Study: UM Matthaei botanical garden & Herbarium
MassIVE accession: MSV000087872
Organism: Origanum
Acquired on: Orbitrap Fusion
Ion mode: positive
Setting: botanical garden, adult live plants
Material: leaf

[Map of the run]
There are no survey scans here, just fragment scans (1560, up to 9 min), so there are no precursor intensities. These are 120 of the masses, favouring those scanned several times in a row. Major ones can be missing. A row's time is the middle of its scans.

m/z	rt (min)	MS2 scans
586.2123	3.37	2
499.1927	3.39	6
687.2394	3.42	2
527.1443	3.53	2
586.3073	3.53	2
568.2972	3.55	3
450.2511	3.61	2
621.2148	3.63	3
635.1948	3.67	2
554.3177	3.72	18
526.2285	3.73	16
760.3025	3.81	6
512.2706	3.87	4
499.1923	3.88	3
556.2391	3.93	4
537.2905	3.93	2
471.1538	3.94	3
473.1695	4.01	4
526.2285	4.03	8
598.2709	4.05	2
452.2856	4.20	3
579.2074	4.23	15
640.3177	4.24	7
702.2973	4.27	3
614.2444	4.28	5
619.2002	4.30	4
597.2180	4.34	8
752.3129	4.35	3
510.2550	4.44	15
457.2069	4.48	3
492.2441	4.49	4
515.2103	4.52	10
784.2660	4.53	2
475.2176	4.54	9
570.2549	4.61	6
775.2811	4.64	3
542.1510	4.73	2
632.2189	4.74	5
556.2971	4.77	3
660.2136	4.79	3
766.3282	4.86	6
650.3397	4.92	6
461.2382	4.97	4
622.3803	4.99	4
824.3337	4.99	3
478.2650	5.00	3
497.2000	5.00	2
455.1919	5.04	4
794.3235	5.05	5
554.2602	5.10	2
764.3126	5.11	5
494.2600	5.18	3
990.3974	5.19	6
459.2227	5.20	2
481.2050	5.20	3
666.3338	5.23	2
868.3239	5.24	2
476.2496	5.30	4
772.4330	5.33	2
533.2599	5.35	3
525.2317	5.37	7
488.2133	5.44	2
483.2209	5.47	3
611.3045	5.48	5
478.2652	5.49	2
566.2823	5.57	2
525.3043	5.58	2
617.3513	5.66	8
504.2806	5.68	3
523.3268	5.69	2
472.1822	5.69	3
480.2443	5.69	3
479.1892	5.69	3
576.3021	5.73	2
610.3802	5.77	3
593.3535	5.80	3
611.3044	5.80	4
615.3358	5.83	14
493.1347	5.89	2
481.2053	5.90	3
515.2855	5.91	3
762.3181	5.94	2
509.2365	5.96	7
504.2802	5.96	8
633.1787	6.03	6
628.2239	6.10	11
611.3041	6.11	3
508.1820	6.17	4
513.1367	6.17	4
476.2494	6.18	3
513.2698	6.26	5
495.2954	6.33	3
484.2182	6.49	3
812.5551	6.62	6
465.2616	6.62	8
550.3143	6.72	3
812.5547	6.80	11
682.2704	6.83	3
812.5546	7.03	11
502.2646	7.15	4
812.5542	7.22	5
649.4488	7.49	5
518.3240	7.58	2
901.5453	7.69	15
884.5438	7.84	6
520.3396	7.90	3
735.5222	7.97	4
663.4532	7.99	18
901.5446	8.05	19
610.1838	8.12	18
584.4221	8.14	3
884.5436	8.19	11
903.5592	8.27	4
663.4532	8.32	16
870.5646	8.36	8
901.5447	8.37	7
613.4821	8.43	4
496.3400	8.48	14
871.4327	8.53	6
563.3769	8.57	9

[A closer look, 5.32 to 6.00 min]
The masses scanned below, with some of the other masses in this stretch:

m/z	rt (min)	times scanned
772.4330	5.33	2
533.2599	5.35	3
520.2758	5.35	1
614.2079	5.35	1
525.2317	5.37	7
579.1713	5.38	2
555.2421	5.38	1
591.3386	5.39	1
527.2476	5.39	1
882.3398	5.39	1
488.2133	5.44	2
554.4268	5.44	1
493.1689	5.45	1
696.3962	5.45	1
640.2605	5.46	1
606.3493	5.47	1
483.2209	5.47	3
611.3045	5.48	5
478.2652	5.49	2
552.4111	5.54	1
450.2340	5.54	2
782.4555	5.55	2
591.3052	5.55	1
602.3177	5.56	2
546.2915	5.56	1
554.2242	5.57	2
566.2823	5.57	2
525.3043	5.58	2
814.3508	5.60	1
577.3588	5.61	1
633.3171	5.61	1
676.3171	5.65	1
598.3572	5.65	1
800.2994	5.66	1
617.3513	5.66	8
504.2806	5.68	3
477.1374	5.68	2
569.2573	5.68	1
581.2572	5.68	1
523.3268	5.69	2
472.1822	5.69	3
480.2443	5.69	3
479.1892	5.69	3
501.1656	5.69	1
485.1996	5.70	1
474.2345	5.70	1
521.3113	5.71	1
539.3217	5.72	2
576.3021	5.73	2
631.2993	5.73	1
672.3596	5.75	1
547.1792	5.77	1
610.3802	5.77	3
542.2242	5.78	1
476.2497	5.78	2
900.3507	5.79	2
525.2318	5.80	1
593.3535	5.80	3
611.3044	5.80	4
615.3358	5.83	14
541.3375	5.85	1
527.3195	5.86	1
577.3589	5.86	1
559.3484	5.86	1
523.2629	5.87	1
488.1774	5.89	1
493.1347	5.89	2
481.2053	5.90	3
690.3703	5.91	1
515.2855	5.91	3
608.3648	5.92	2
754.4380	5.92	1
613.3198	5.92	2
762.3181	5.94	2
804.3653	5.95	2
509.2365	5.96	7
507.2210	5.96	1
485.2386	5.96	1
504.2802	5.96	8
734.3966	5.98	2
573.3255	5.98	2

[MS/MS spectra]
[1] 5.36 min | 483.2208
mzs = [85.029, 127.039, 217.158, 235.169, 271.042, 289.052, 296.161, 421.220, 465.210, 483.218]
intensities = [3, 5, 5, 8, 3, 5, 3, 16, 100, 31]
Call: Likely formula C22H36O10 ([M+Na]+, ion C22H36NaO10+). (p = 0.91).
Annotated peaks: 483.218 C22H36NaO10+ precursor; 465.210 C22H34NaO9+ (H2O lost); 421.220 C21H34NaO7+ (CH2O3 lost); 289.052 C9H14NaO9+; 235.169 C15H23O2+; 217.158 C15H21O+

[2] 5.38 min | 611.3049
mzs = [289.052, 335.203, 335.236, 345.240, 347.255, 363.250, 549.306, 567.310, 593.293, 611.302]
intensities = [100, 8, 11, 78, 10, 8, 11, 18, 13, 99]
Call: Likely formula C29H48O12 ([M+Na]+, ion C29H48NaO12+). (p = 0.94).
Annotated peaks: 611.302 C29H48NaO12+ precursor; 593.293 C29H46NaO11+ (H2O lost); 549.306 C28H46NaO9+ (CH2O3 lost); 363.250 C20H36NaO4+; 347.255 C20H36NaO3+; 345.240 C20H34NaO3+; 289.052 C9H14NaO9+

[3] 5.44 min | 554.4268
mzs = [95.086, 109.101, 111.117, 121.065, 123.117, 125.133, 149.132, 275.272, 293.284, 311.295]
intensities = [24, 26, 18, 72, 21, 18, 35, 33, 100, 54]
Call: Likely formula C28H56O9 ([M+NH4]+, ion C28H60NO9+). (p = 0.77).
Annotated peaks: 293.284 C20H37O+; 275.272 C20H35+; 149.132 C11H17+; 125.133 C9H17+; 123.117 C9H15+; 121.065 C8H9O+; 111.117 C8H15+; 109.101 C8H13+; 95.086 C7H11+

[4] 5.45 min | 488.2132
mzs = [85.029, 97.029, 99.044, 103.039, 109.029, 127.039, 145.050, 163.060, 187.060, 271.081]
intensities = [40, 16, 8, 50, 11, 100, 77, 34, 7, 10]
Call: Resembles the [M+NH4]+ spectrum of 2-(hydroxymethyl)-6-[[3,4,5-trihydroxy-6-(4-prop-2-enylphenoxy)oxan-2-yl]methoxy]oxane-3,4,5-triol (C=CCc1ccc(OC2OC(COC3OC(CO)C(O)C(O)C3O)C(O)C(O)C2O)cc1, m/z 476.2126); the precursor differs by +C. That gives C22H30O11 ([M+NH4]+). The scaffold is a hypothesis.
Annotated peaks: 271.081 C12H15O7+; 163.060 C6H11O5+; 145.050 C6H9O4+; 109.029 C6H5O2+; 103.039 C4H7O3+; 99.044 C5H7O2+; 97.029 C5H5O2+; 85.029 C4H5O2+

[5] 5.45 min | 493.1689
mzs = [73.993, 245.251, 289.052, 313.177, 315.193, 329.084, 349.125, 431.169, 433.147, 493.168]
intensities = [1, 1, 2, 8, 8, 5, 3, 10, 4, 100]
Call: Appears at about the same time as scan 4, and the two masses fit one molecule, C22H30O11, as [M+NH4]+ there and [M+Na]+ here. That would make the ion C22H30NaO11+.
Annotated peaks: 493.168 C22H30NaO11+ precursor; 433.147 C20H26NaO9+ (C2H4O2 lost); 431.169 C21H28NaO8+ (CH2O3 lost); 349.125 C16H22NaO7+; 329.084 C12H18NaO9+; 315.193 C18H28NaO3+; 313.177 C18H26NaO3+; 289.052 C9H14NaO9+

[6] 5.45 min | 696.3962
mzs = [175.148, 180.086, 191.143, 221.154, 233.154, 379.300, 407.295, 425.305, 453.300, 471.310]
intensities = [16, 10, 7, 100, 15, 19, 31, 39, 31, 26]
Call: Likely formula C36H54O12 ([M+NH4]+, ion C36H58NO12+). (p = 0.99).
Annotated peaks: 471.310 C29H43O5+; 453.300 C29H41O4+; 425.305 C28H41O3+; 407.295 C28H39O2+; 379.300 C27H39O+; 233.154 C15H21O2+; 221.154 C14H21O2+; 191.143 C13H19O+; 180.086 C6H14NO5+; 175.148 C13H19+

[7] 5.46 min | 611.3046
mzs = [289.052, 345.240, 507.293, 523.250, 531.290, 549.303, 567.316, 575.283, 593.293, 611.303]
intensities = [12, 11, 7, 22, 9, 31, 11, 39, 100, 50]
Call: Likely formula C29H48O12 ([M+Na]+, ion C29H48NaO12+). (p = 0.96). Likely class: Prenol lipids.
Annotated peaks: 611.303 C29H48NaO12+ precursor; 593.293 C29H46NaO11+ (H2O lost); 567.316 C28H48NaO10+ (CO2 lost); 549.303 C28H46NaO9+ (CH2O3 lost); 523.250 C25H40NaO10+ (C4H8O2 lost); 345.240 C20H34NaO3+; 289.052 C9H14NaO9+

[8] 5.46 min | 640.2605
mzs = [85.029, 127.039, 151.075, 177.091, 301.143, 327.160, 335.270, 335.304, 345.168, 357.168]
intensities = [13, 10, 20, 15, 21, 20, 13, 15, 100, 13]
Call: Likely formula C30H38O14 ([M+NH4]+, ion C30H42NO14+). (p = 0.96).
Annotated peaks: 345.168 C20H25O5+; 327.160 C20H23O4+; 301.143 C18H21O4+; 177.091 C11H13O2+; 151.075 C9H11O2+; 85.029 C4H5O2+

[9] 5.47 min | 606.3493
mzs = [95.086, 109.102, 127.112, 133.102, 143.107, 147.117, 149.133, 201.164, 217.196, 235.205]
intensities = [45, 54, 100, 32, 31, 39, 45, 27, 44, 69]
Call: Appears at about the same time as scan 2, and the two masses fit one molecule, C29H48O12, as [M+Na]+ there and [M+NH4]+ here. That would make the ion C29H52NO12+.
Annotated peaks: 235.205 C16H27O+; 217.196 C16H25+; 201.164 C15H21+; 149.133 C11H17+; 147.117 C11H15+; 143.107 C8H15O2+; 133.102 C10H13+; 127.112 C8H15O+; 109.102 C8H13+; 95.086 C7H11+

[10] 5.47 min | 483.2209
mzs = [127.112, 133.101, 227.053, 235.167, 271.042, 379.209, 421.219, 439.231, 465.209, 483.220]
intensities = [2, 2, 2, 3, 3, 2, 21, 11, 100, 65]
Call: Likely formula C22H36O10 ([M+Na]+, ion C22H36NaO10+). (p = 0.93).
Annotated peaks: 483.220 C22H36NaO10+ precursor; 465.209 C22H34NaO9+ (H2O lost); 439.231 C21H36NaO8+ (CO2 lost); 421.219 C21H34NaO7+ (CH2O3 lost)

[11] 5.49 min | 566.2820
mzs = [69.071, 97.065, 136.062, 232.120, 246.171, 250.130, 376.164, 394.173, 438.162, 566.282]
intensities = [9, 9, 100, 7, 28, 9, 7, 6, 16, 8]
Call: Small ions: 97.065 C6H9O+, 69.071 C5H9+.

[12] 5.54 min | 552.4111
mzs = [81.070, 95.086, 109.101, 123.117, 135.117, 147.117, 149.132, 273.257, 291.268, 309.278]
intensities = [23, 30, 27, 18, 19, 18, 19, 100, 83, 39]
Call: Small ions: 149.132 C11H17+, 147.117 C11H15+, 135.117 C10H15+, 123.117 C9H15+, 109.101 C8H13+, 95.086 C7H11+, 81.070 C6H9+.

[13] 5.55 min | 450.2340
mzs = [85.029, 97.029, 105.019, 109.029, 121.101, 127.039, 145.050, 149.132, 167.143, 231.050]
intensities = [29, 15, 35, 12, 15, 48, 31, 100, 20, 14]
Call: Likely formula C20H32O10 ([M+NH4]+, ion C20H36NO10+). (p = 0.98).
Annotated peaks: 231.050 C9H11O7+; 167.143 C11H19O+; 149.132 C11H17+; 145.050 C6H9O4+; 121.101 C9H13+; 109.029 C6H5O2+; 105.019 C3H5O4+; 97.029 C5H5O2+; 85.029 C4H5O2+

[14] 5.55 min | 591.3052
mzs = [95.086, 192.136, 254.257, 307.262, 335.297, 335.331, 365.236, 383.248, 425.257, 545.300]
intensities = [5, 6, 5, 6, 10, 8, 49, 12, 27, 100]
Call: Precursor loses CH2O2 to 545.300. Small ions: 95.086 C7H11+.

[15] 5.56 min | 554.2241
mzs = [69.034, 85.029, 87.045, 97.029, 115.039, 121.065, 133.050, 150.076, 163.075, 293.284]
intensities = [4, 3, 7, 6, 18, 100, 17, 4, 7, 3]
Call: Likely formula C26H32O12 ([M+NH4]+, ion C26H36NO12+). This scan alone may not settle the call. (p = 0.81).
Annotated peaks: 163.075 C10H11O2+; 150.076 C5H12NO4+; 133.050 C5H9O4+; 121.065 C8H9O+; 115.039 C5H7O3+; 97.029 C5H5O2+; 87.045 C4H7O2+

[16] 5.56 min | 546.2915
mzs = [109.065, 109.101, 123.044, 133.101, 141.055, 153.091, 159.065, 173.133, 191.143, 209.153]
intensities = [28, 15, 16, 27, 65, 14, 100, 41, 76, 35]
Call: Best ion formula, uncertain: C26H44NO11+. (p = 0.85).
Annotated peaks: 209.153 C13H21O2+; 191.143 C13H19O+; 173.133 C13H17+; 159.065 C7H11O4+; 153.091 C9H13O2+; 141.055 C7H9O3+; 133.101 C10H13+; 123.044 C7H7O2+; 109.101 C8H13+; 109.065 C7H9O+

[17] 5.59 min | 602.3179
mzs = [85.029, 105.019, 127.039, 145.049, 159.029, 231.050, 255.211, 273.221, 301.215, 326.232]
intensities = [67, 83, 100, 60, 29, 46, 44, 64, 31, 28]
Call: Ion formula C29H48NO12+; adduct and structure open. (p = 1.00).
Annotated peaks: 326.232 C18H32NO4+; 301.215 C20H29O2+; 273.221 C19H29O+; 255.211 C19H27+; 231.050 C9H11O7+; 159.029 C6H7O5+; 145.049 C6H9O4+; 105.019 C3H5O4+; 85.029 C4H5O2+

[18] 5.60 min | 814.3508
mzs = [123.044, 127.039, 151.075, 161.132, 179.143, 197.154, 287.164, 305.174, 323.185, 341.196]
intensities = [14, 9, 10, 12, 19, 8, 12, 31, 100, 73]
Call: Small ions: 161.132 C12H17+, 123.044 C7H7O2+.

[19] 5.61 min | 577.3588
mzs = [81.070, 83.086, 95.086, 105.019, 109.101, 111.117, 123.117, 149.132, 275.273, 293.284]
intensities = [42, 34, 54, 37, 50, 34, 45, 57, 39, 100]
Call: Candidate ion formulas, none certain: C29H53O11+, score 0.78. If right, neutral C29H52O11, [M+H]+. If C29H53O11+: assigned product ions: 293.284 C20H37O+, 275.273 C20H35+, 149.132 C11H17+, 123.117 C9H15+, 111.117 C8H15+, 109.101 C8H13+, 105.019 C3H5O4+, 95.086 C7H11+, 83.086 C6H11+, 81.070 C6H9+.

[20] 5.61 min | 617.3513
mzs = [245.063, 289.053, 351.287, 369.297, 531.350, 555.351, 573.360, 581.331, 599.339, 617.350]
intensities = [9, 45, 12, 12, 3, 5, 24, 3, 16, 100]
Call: Likely formula C29H54O12 ([M+Na]+, ion C29H54NaO12+). (p = 0.88).
Annotated peaks: 617.350 C29H54NaO12+ precursor; 599.339 C29H52NaO11+ (H2O lost); 573.360 C28H54NaO10+ (CO2 lost); 555.351 C28H52NaO9+ (CH2O3 lost); 531.350 C26H52NaO9+ (C3H2O3 lost); 369.297 C20H42NaO4+; 351.287 C20H40NaO3+; 289.053 C9H14NaO9+; 245.063 C8H14NaO7+

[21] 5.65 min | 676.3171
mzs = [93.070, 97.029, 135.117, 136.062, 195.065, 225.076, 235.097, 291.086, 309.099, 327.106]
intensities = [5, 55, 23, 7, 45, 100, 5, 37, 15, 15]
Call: Candidate ion formulas, none certain: C31H50NO15+, score 0.75. If right, neutral C31H46O15, [M+NH4]+. If C31H50NO15+: assigned product ions: 327.106 C15H19O8+, 309.099 C15H17O7+, 291.086 C15H15O6+, 235.097 C13H15O4+, 225.076 C11H13O5+, 195.065 C10H11O4+, 135.117 C10H15+, 97.029 C5H5O2+, 93.070 C7H9+.

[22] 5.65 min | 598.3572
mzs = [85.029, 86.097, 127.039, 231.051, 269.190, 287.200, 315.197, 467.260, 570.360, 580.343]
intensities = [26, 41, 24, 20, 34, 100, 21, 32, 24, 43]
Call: Small ions: 86.097 C5H12N+, 85.029 C4H5O2+.

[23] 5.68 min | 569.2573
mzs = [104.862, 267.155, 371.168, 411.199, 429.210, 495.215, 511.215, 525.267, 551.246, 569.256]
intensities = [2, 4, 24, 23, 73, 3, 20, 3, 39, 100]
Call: Best ion formula, uncertain: C26H42NaO12+. (p = 0.81).
Annotated peaks: 569.256 C26H42NaO12+ precursor; 551.246 C26H40NaO11+ (H2O lost); 511.215 C23H36NaO11+ (C3H6O lost); 429.210 C19H34NaO9+; 411.199 C19H32NaO8+; 371.168 C16H28NaO8+

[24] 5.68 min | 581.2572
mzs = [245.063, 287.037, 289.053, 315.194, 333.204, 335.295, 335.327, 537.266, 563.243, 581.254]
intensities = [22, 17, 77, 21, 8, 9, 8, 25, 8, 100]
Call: Best ion formula, uncertain: C27H42NaO12+. (p = 0.68).
Annotated peaks: 581.254 C27H42NaO12+ precursor; 537.266 C26H42NaO10+ (CO2 lost); 335.295 C22H39O2+; 333.204 C18H30NaO4+; 315.194 C18H28NaO3+; 289.053 C9H14NaO9+; 287.037 C9H12NaO9+; 245.063 C8H14NaO7+

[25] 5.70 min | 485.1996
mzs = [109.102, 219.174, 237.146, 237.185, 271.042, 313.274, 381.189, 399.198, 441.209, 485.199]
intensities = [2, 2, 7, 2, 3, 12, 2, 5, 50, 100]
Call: Likely formula C21H34O11 ([M+Na]+, ion C21H34NaO11+). (p = 0.94).
Annotated peaks: 485.199 C21H34NaO11+ precursor; 441.209 C20H34NaO9+ (CO2 lost); 399.198 C18H32NaO8+ (C3H2O3 lost); 271.042 C9H12NaO8+; 237.146 C12H22NaO3+; 219.174 C15H23O+

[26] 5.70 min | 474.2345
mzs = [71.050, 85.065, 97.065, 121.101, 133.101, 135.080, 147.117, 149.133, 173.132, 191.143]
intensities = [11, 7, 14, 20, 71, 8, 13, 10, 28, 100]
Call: Likely formula C22H32O10 ([M+NH4]+, ion C22H36NO10+). (p = 0.99).
Annotated peaks: 191.143 C13H19O+; 173.132 C13H17+; 149.133 C11H17+; 147.117 C11H15+; 135.080 C9H11O+; 133.101 C10H13+; 121.101 C9H13+; 97.065 C6H9O+; 85.065 C5H9O+; 71.050 C4H7O+

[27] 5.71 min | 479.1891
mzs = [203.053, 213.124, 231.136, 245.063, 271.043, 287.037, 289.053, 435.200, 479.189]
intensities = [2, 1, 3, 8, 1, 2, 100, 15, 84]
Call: Elutes with scan 26, and together they fit one molecule, C22H32O10, as [M+NH4]+ there and [M+Na]+ here. The ion is then C22H32NaO10+.
Possible structures for C22H32O10 [M+Na]+ (probability): 16% CC1=CC(=O)CC(C)(C)C1C=CC(C)OC1OC(COC(=O)CC(=O)O)C(O)C(O)C1O (in silico); 3% CC(=O)C=CC1C(C)=CC(OC2OC(COC(=O)CC(=O)O)C(O)C(O)C2O)CC1(C)C (in silico); 81% something else
Annotated peaks: 479.189 C22H32NaO10+ precursor; 435.200 C21H32NaO8+ (CO2 lost); 289.053 C9H14NaO9+; 245.063 C8H14NaO7+

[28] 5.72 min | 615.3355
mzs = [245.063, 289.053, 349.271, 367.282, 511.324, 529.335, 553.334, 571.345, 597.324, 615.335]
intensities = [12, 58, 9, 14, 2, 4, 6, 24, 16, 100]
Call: Likely formula C29H52O12 ([M+Na]+, ion C29H52NaO12+). (p = 0.92).
Annotated peaks: 615.335 C29H52NaO12+ precursor; 597.324 C29H50NaO11+ (H2O lost); 571.345 C28H52NaO10+ (CO2 lost); 553.334 C28H50NaO9+ (CH2O3 lost); 529.335 C26H50NaO9+ (C3H2O3 lost); 367.282 C20H40NaO4+; 349.271 C20H38NaO3+; 289.053 C9H14NaO9+; 245.063 C8H14NaO7+

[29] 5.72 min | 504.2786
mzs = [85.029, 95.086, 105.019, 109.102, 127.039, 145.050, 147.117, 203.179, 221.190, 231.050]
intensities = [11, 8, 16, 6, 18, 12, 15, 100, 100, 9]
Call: Likely formula C24H38O10 ([M+NH4]+, ion C24H42NO10+). (p = 0.97). Likely class: Prenol lipids.
Annotated peaks: 231.050 C9H11O7+; 221.190 C15H25O+; 203.179 C15H23+; 147.117 C11H15+; 145.050 C6H9O4+; 109.102 C8H13+; 105.019 C3H5O4+; 95.086 C7H11+; 85.029 C4H5O2+

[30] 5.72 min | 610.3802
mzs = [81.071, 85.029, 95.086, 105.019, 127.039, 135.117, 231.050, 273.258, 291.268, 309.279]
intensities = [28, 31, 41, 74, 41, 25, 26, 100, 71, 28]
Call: Elutes with scan 28, and the two masses fit one molecule, C29H52O12, as [M+Na]+ there and [M+NH4]+ here. The ion is then C29H56NO12+.
Annotated peaks: 309.279 C20H37O2+; 291.268 C20H35O+; 273.258 C20H33+; 231.050 C9H11O7+; 135.117 C10H15+; 105.019 C3H5O4+; 95.086 C7H11+; 85.029 C4H5O2+; 81.071 C6H9+

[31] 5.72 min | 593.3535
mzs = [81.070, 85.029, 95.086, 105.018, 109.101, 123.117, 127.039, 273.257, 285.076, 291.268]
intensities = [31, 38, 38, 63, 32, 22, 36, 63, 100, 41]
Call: Appears at about the same time as scan 28, and together they fit one molecule, C29H52O12, as [M+Na]+ there and [M+H]+ here. The ion is then C29H53O12+.
Annotated peaks: 291.268 C20H35O+; 285.076 C16H13O5+; 273.257 C20H33+; 123.117 C9H15+; 109.101 C8H13+; 105.018 C3H5O4+; 95.086 C7H11+; 85.029 C4H5O2+; 81.070 C6H9+

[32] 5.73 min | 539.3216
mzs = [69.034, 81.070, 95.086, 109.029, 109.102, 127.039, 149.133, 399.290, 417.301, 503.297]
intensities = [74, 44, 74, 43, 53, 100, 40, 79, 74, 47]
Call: Best ion formula, uncertain: C29H47O9+. (p = 0.78).
Annotated peaks: 417.301 C26H41O4+; 399.290 C26H39O3+; 149.133 C11H17+; 109.102 C8H13+; 109.029 C6H5O2+; 95.086 C7H11+; 81.070 C6H9+; 69.034 C4H5O+

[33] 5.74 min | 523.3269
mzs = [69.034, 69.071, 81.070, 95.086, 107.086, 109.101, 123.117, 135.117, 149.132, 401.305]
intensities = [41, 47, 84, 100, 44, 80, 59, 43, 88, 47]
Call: Best ion formula, uncertain: C29H47O8+. (p = 0.60).
Annotated peaks: 401.305 C26H41O3+; 149.132 C11H17+; 135.117 C10H15+; 123.117 C9H15+; 109.101 C8H13+; 107.086 C8H11+; 95.086 C7H11+; 81.070 C6H9+; 69.071 C5H9+; 69.034 C4H5O+

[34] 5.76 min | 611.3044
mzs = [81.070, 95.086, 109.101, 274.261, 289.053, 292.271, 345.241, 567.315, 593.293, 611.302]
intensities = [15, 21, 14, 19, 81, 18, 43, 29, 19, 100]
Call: Best ion formula, uncertain: C29H48NaO12+. (p = 0.84). Likely class: Prenol lipids.
Annotated peaks: 611.302 C29H48NaO12+ precursor; 593.293 C29H46NaO11+ (H2O lost); 567.315 C28H48NaO10+ (CO2 lost); 345.241 C20H34NaO3+; 289.053 C9H14NaO9+; 109.101 C8H13+; 95.086 C7H11+; 81.070 C6H9+

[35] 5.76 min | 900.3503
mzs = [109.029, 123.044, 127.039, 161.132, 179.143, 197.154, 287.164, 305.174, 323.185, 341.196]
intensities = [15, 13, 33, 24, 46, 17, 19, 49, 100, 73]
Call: Small ions: 161.132 C12H17+, 123.044 C7H7O2+, 109.029 C6H5O2+.

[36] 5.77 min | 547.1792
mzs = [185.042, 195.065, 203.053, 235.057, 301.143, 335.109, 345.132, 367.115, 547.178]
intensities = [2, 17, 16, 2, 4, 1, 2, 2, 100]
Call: Best ion formula, uncertain: C25H32NaO12+. (p = 0.89).
Annotated peaks: 547.178 C25H32NaO12+ precursor; 367.115 C19H20NaO6+; 335.109 C15H20NaO7+; 301.143 C18H21O4+; 235.057 C10H12NaO5+; 203.053 C6H12NaO6+; 195.065 C10H11O4+; 185.042 C6H10NaO5+

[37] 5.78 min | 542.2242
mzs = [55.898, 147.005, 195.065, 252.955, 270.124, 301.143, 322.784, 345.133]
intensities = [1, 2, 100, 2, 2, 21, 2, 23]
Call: Best ion formula, uncertain: C25H36NO12+. Another ion of the same compound would help confirm this. (p = 0.87).
Annotated peaks: 345.133 C19H21O6+; 301.143 C18H21O4+; 195.065 C10H11O4+

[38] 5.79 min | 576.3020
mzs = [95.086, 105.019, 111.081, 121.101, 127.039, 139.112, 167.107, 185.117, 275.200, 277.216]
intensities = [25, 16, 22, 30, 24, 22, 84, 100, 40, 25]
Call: Best ion formula, uncertain: C25H47NNaO12+. Another ion of the same compound would help confirm this. (p = 0.55).
Annotated peaks: 277.216 C18H29O2+; 275.200 C18H27O2+; 185.117 C10H17O3+; 167.107 C10H15O2+; 139.112 C9H15O+; 121.101 C9H13+; 111.081 C7H11O+; 105.019 C3H5O4+; 95.086 C7H11+

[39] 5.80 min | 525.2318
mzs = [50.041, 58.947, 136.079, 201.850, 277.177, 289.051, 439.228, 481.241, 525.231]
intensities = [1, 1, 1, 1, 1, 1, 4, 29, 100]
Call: Best ion formula, uncertain: C24H38NaO11+. This scan alone may not settle the call. (p = 0.70).
Annotated peaks: 525.231 C24H38NaO11+ precursor; 481.241 C23H38NaO9+ (CO2 lost); 277.177 C15H26NaO3+

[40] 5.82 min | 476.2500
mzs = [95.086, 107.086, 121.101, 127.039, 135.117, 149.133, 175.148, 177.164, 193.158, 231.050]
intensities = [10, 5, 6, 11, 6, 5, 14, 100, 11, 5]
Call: Likely formula C22H34O10 ([M+NH4]+, ion C22H38NO10+). (p = 0.82).
Annotated peaks: 231.050 C9H11O7+; 193.158 C13H21O+; 177.164 C13H21+; 175.148 C13H19+; 149.133 C11H17+; 135.117 C10H15+; 121.101 C9H13+; 107.086 C8H11+; 95.086 C7H11+

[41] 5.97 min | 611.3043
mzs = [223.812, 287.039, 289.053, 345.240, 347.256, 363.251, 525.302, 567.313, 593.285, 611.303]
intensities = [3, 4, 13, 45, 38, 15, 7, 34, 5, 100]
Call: Likely formula C29H48O12 ([M+Na]+, ion C29H48NaO12+). (p = 0.97).
Annotated peaks: 611.303 C29H48NaO12+ precursor; 567.313 C28H48NaO10+ (CO2 lost); 525.302 C26H46NaO9+ (C3H2O3 lost); 363.251 C20H36NaO4+; 347.256 C20H36NaO3+; 345.240 C20H34NaO3+; 289.053 C9H14NaO9+

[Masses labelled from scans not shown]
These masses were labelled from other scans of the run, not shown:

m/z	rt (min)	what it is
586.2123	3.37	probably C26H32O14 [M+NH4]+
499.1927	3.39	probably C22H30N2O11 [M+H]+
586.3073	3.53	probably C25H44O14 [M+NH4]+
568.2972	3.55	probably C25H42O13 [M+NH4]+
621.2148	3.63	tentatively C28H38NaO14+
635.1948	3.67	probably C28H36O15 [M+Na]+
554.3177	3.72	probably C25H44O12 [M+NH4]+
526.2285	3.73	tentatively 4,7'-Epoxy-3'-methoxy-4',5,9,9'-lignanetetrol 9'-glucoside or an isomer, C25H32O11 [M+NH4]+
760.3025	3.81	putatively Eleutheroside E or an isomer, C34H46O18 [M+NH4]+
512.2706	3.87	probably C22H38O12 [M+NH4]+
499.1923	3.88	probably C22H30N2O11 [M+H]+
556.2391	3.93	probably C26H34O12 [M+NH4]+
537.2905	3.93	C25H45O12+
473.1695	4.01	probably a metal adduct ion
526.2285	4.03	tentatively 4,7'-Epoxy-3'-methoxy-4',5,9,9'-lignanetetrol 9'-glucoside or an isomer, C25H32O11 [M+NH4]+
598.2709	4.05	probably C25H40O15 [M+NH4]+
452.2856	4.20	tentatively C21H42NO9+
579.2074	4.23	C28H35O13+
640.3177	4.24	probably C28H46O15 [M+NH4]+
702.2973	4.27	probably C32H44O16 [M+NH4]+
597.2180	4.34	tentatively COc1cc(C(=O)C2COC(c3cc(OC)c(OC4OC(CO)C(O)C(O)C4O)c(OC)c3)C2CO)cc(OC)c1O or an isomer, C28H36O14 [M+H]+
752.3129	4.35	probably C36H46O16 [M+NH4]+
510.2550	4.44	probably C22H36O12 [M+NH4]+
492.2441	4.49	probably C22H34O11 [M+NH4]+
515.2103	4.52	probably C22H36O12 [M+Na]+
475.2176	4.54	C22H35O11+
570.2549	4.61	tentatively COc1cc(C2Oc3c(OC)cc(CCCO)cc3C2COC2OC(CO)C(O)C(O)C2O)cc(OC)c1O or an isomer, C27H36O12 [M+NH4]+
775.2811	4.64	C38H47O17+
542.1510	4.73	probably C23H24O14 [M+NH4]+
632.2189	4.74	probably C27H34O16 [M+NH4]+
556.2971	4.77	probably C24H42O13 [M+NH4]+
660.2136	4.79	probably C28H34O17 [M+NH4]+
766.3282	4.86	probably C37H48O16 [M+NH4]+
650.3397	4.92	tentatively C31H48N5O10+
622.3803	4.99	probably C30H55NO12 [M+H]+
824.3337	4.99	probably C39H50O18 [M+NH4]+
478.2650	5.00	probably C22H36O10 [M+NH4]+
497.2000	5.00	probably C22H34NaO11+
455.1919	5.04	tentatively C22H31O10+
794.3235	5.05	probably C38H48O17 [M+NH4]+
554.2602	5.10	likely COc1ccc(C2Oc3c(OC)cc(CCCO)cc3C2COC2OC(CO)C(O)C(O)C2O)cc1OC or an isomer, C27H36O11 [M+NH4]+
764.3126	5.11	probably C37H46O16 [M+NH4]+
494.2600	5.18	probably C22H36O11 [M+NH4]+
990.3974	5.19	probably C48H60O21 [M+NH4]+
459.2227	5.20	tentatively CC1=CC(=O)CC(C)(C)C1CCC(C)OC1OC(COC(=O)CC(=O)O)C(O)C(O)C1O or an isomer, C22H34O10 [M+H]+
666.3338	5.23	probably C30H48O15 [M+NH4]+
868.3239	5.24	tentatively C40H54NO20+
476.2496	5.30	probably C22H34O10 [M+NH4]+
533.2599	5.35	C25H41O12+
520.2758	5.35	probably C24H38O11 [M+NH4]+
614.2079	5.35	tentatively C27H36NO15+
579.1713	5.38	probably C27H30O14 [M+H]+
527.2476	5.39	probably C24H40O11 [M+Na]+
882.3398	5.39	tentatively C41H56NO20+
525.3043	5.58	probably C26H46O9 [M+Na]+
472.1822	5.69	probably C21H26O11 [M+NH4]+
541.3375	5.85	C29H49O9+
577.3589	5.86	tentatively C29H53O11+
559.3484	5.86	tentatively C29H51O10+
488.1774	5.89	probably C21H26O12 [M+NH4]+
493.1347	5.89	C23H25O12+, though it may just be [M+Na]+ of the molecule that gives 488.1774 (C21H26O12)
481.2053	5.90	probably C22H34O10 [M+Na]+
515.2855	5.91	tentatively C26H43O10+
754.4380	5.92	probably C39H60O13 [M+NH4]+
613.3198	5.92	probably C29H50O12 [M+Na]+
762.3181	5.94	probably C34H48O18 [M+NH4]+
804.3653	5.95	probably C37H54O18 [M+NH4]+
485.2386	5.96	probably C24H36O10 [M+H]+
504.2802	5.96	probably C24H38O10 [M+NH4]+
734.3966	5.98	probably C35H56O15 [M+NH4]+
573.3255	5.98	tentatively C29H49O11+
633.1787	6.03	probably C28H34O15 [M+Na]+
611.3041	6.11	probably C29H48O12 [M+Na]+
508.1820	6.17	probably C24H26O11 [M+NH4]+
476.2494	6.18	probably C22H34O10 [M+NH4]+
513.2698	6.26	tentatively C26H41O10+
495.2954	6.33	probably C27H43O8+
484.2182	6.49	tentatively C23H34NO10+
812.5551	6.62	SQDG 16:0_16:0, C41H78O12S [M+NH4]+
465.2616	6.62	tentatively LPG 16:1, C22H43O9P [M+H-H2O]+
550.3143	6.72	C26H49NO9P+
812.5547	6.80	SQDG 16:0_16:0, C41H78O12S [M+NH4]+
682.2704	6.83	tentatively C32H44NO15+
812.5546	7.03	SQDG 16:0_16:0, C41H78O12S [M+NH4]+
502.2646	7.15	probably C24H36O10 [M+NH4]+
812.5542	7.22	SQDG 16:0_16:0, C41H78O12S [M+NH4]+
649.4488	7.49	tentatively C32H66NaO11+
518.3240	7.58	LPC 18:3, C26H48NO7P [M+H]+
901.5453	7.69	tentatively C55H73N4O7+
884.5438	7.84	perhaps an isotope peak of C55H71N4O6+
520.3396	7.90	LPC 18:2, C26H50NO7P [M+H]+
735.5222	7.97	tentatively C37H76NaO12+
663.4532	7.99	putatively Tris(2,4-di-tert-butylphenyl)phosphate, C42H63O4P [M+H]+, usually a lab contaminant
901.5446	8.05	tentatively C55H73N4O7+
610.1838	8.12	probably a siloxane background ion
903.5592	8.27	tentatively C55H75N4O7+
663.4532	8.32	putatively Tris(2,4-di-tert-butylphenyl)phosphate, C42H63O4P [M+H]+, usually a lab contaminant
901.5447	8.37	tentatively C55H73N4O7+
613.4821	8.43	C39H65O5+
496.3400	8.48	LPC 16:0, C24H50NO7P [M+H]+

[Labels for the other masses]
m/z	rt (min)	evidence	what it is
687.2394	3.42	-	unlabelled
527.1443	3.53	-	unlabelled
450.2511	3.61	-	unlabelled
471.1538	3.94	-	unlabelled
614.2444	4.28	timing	probably [M+NH4]+ of the molecule that gives 597.2180 (C28H36O14)
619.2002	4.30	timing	probably [M+Na]+ of the molecule that gives 597.2180 (C28H36O14)
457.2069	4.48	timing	probably [M+H-2H2O]+ of the molecule that gives 510.2550 (C22H36O12)
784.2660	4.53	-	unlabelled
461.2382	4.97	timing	probably [M+H]+ of the molecule that gives 478.2650 (C22H36O10)
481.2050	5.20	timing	probably [M+Na]+ of the molecule that gives 459.2227 (C22H34O10)
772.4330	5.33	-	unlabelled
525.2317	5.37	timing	probably [M+Na]+ of the molecule that gives 520.2758 (C24H38O11)
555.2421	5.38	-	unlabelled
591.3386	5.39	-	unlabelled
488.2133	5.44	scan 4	probably C22H30O11 [M+NH4]+
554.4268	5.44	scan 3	probably C28H56O9 [M+NH4]+
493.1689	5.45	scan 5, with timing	probably [M+Na]+ of the molecule that gives 488.2133 (C22H30O11)
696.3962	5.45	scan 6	probably C36H54O12 [M+NH4]+
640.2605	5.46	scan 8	probably C30H38O14 [M+NH4]+
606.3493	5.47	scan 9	probably C29H48O12 [M+NH4]+
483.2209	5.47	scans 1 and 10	probably C22H36O10 [M+Na]+
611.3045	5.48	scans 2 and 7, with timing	probably [M+Na]+ of the molecule that gives 606.3493 (C29H48O12)
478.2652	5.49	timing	probably [M+NH4]+ of the molecule that gives 483.2209 (C22H36O10)
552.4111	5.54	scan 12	unlabelled
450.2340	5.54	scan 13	probably C20H32O10 [M+NH4]+
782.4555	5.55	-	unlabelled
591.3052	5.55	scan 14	unlabelled
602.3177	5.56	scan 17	C29H48NO12+
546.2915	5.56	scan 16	tentatively C26H44NO11+
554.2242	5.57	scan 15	probably C26H32O12 [M+NH4]+
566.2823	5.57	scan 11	unlabelled
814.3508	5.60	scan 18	unlabelled
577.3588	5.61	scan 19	unlabelled
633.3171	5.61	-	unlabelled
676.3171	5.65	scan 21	unlabelled
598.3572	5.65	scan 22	unlabelled
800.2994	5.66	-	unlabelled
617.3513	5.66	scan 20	probably C29H54O12 [M+Na]+
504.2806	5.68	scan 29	probably C24H38O10 [M+NH4]+
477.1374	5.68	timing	probably [M+Na]+ of the molecule that gives 472.1822 (C21H26O11)
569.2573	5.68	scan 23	tentatively C26H42NaO12+
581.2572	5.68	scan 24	tentatively C27H42NaO12+
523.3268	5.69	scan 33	tentatively C29H47O8+
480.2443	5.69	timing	probably [M+NH4]+ of the molecule that gives 485.1996 (C21H34O11)
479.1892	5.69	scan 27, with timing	probably [M+Na]+ of the molecule that gives 474.2345 (C22H32O10)
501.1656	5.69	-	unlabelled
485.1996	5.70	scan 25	probably C21H34O11 [M+Na]+
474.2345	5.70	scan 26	probably C22H32O10 [M+NH4]+
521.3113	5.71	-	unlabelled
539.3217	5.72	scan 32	tentatively C29H47O9+
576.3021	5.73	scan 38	tentatively C25H47NNaO12+
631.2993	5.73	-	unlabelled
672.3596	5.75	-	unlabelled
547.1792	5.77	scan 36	tentatively C25H32NaO12+
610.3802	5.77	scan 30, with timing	probably [M+NH4]+ of the molecule that gives 593.3535 (C29H52O12)
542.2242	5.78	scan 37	tentatively C25H36NO12+
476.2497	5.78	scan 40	probably C22H34O10 [M+NH4]+
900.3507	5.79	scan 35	unlabelled
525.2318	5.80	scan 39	tentatively C24H38NaO11+
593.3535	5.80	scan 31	probably C29H52O12 [M+H]+
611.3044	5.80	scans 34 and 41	probably C29H48O12 [M+Na]+
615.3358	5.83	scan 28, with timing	probably [M+Na]+ of the molecule that gives 593.3535 (C29H52O12)
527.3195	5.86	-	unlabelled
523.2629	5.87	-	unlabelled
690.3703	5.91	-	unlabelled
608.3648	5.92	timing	probably [M+NH4]+ of the molecule that gives 613.3198 (C29H50O12)
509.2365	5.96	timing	probably [M+Na]+ of the molecule that gives 504.2802 (C24H38O10)
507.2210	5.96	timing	probably [M+Na]+ of the molecule that gives 485.2386 (C24H36O10)
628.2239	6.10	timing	probably [M+NH4]+ of the molecule that gives 633.1787 (C28H34O15)
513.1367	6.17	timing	probably [M+Na]+ of the molecule that gives 508.1820 (C24H26O11)
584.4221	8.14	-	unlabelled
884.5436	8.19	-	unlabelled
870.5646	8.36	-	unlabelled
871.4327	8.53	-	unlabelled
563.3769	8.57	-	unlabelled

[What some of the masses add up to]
- At 4.34 min, 3 masses probably come from one molecule, tentatively COc1cc(C(=O)C2COC(c3cc(OC)c(OC4OC(CO)C(O)C(O)C4O)c(OC)c3)C2CO)cc(OC)c1O or an isomer (C28H36O14): 597.2180 [M+H]+, 619.2002 [M+Na]+ and 614.2444 [M+NH4]+.
- At 4.44 min, 2 masses probably come from one molecule, C22H36O12: 510.2550 [M+NH4]+ and 457.2069 [M+H-2H2O]+.
- At 5.00 min, 2 masses probably come from one molecule, C22H36O10: 478.2650 [M+NH4]+ and 461.2382 [M+H]+.
- At 5.20 min, 2 masses probably come from one molecule, tentatively CC1=CC(=O)CC(C)(C)C1CCC(C)OC1OC(COC(=O)CC(=O)O)C(O)C(O)C1O or an isomer (C22H34O10): 459.2227 [M+H]+ and 481.2050 [M+Na]+.
- At 5.35 min, 2 masses probably come from one molecule, C24H38O11: 520.2758 [M+NH4]+ and 525.2317 [M+Na]+.
- At 5.44 min, 2 masses probably come from one molecule, C22H30O11: 488.2133 [M+NH4]+ and 493.1689 [M+Na]+.
- At 5.47 min, 2 masses probably come from one molecule, C29H48O12: 606.3493 [M+NH4]+ and 611.3045 [M+Na]+.
- At 5.47 min, 2 masses probably come from one molecule, C22H36O10: 483.2209 [M+Na]+ and 478.2652 [M+NH4]+.
- At 5.69 min, 2 masses probably come from one molecule, C21H26O11: 472.1822 [M+NH4]+ and 477.1374 [M+Na]+.
- At 5.70 min, 2 masses probably come from one molecule, C21H34O11: 485.1996 [M+Na]+ and 480.2443 [M+NH4]+.
- At 5.70 min, 2 masses probably come from one molecule, C22H32O10: 474.2345 [M+NH4]+ and 479.1892 [M+Na]+.
- At 5.80 min, 3 masses probably come from one molecule, C29H52O12: 593.3535 [M+H]+, 615.3358 [M+Na]+ and 610.3802 [M+NH4]+.
- At 5.92 min, 2 masses probably come from one molecule, C29H50O12: 613.3198 [M+Na]+ and 608.3648 [M+NH4]+.
- At 5.96 min, 2 masses probably come from one molecule, C24H36O10: 485.2386 [M+H]+ and 507.2210 [M+Na]+.
- At 5.96 min, 2 masses probably come from one molecule, C24H38O10: 504.2802 [M+NH4]+ and 509.2365 [M+Na]+.
- At 6.03 min, 2 masses probably come from one molecule, C28H34O15: 633.1787 [M+Na]+ and 628.2239 [M+NH4]+.
- At 6.17 min, 2 masses probably come from one molecule, C24H26O11: 508.1820 [M+NH4]+ and 513.1367 [M+Na]+.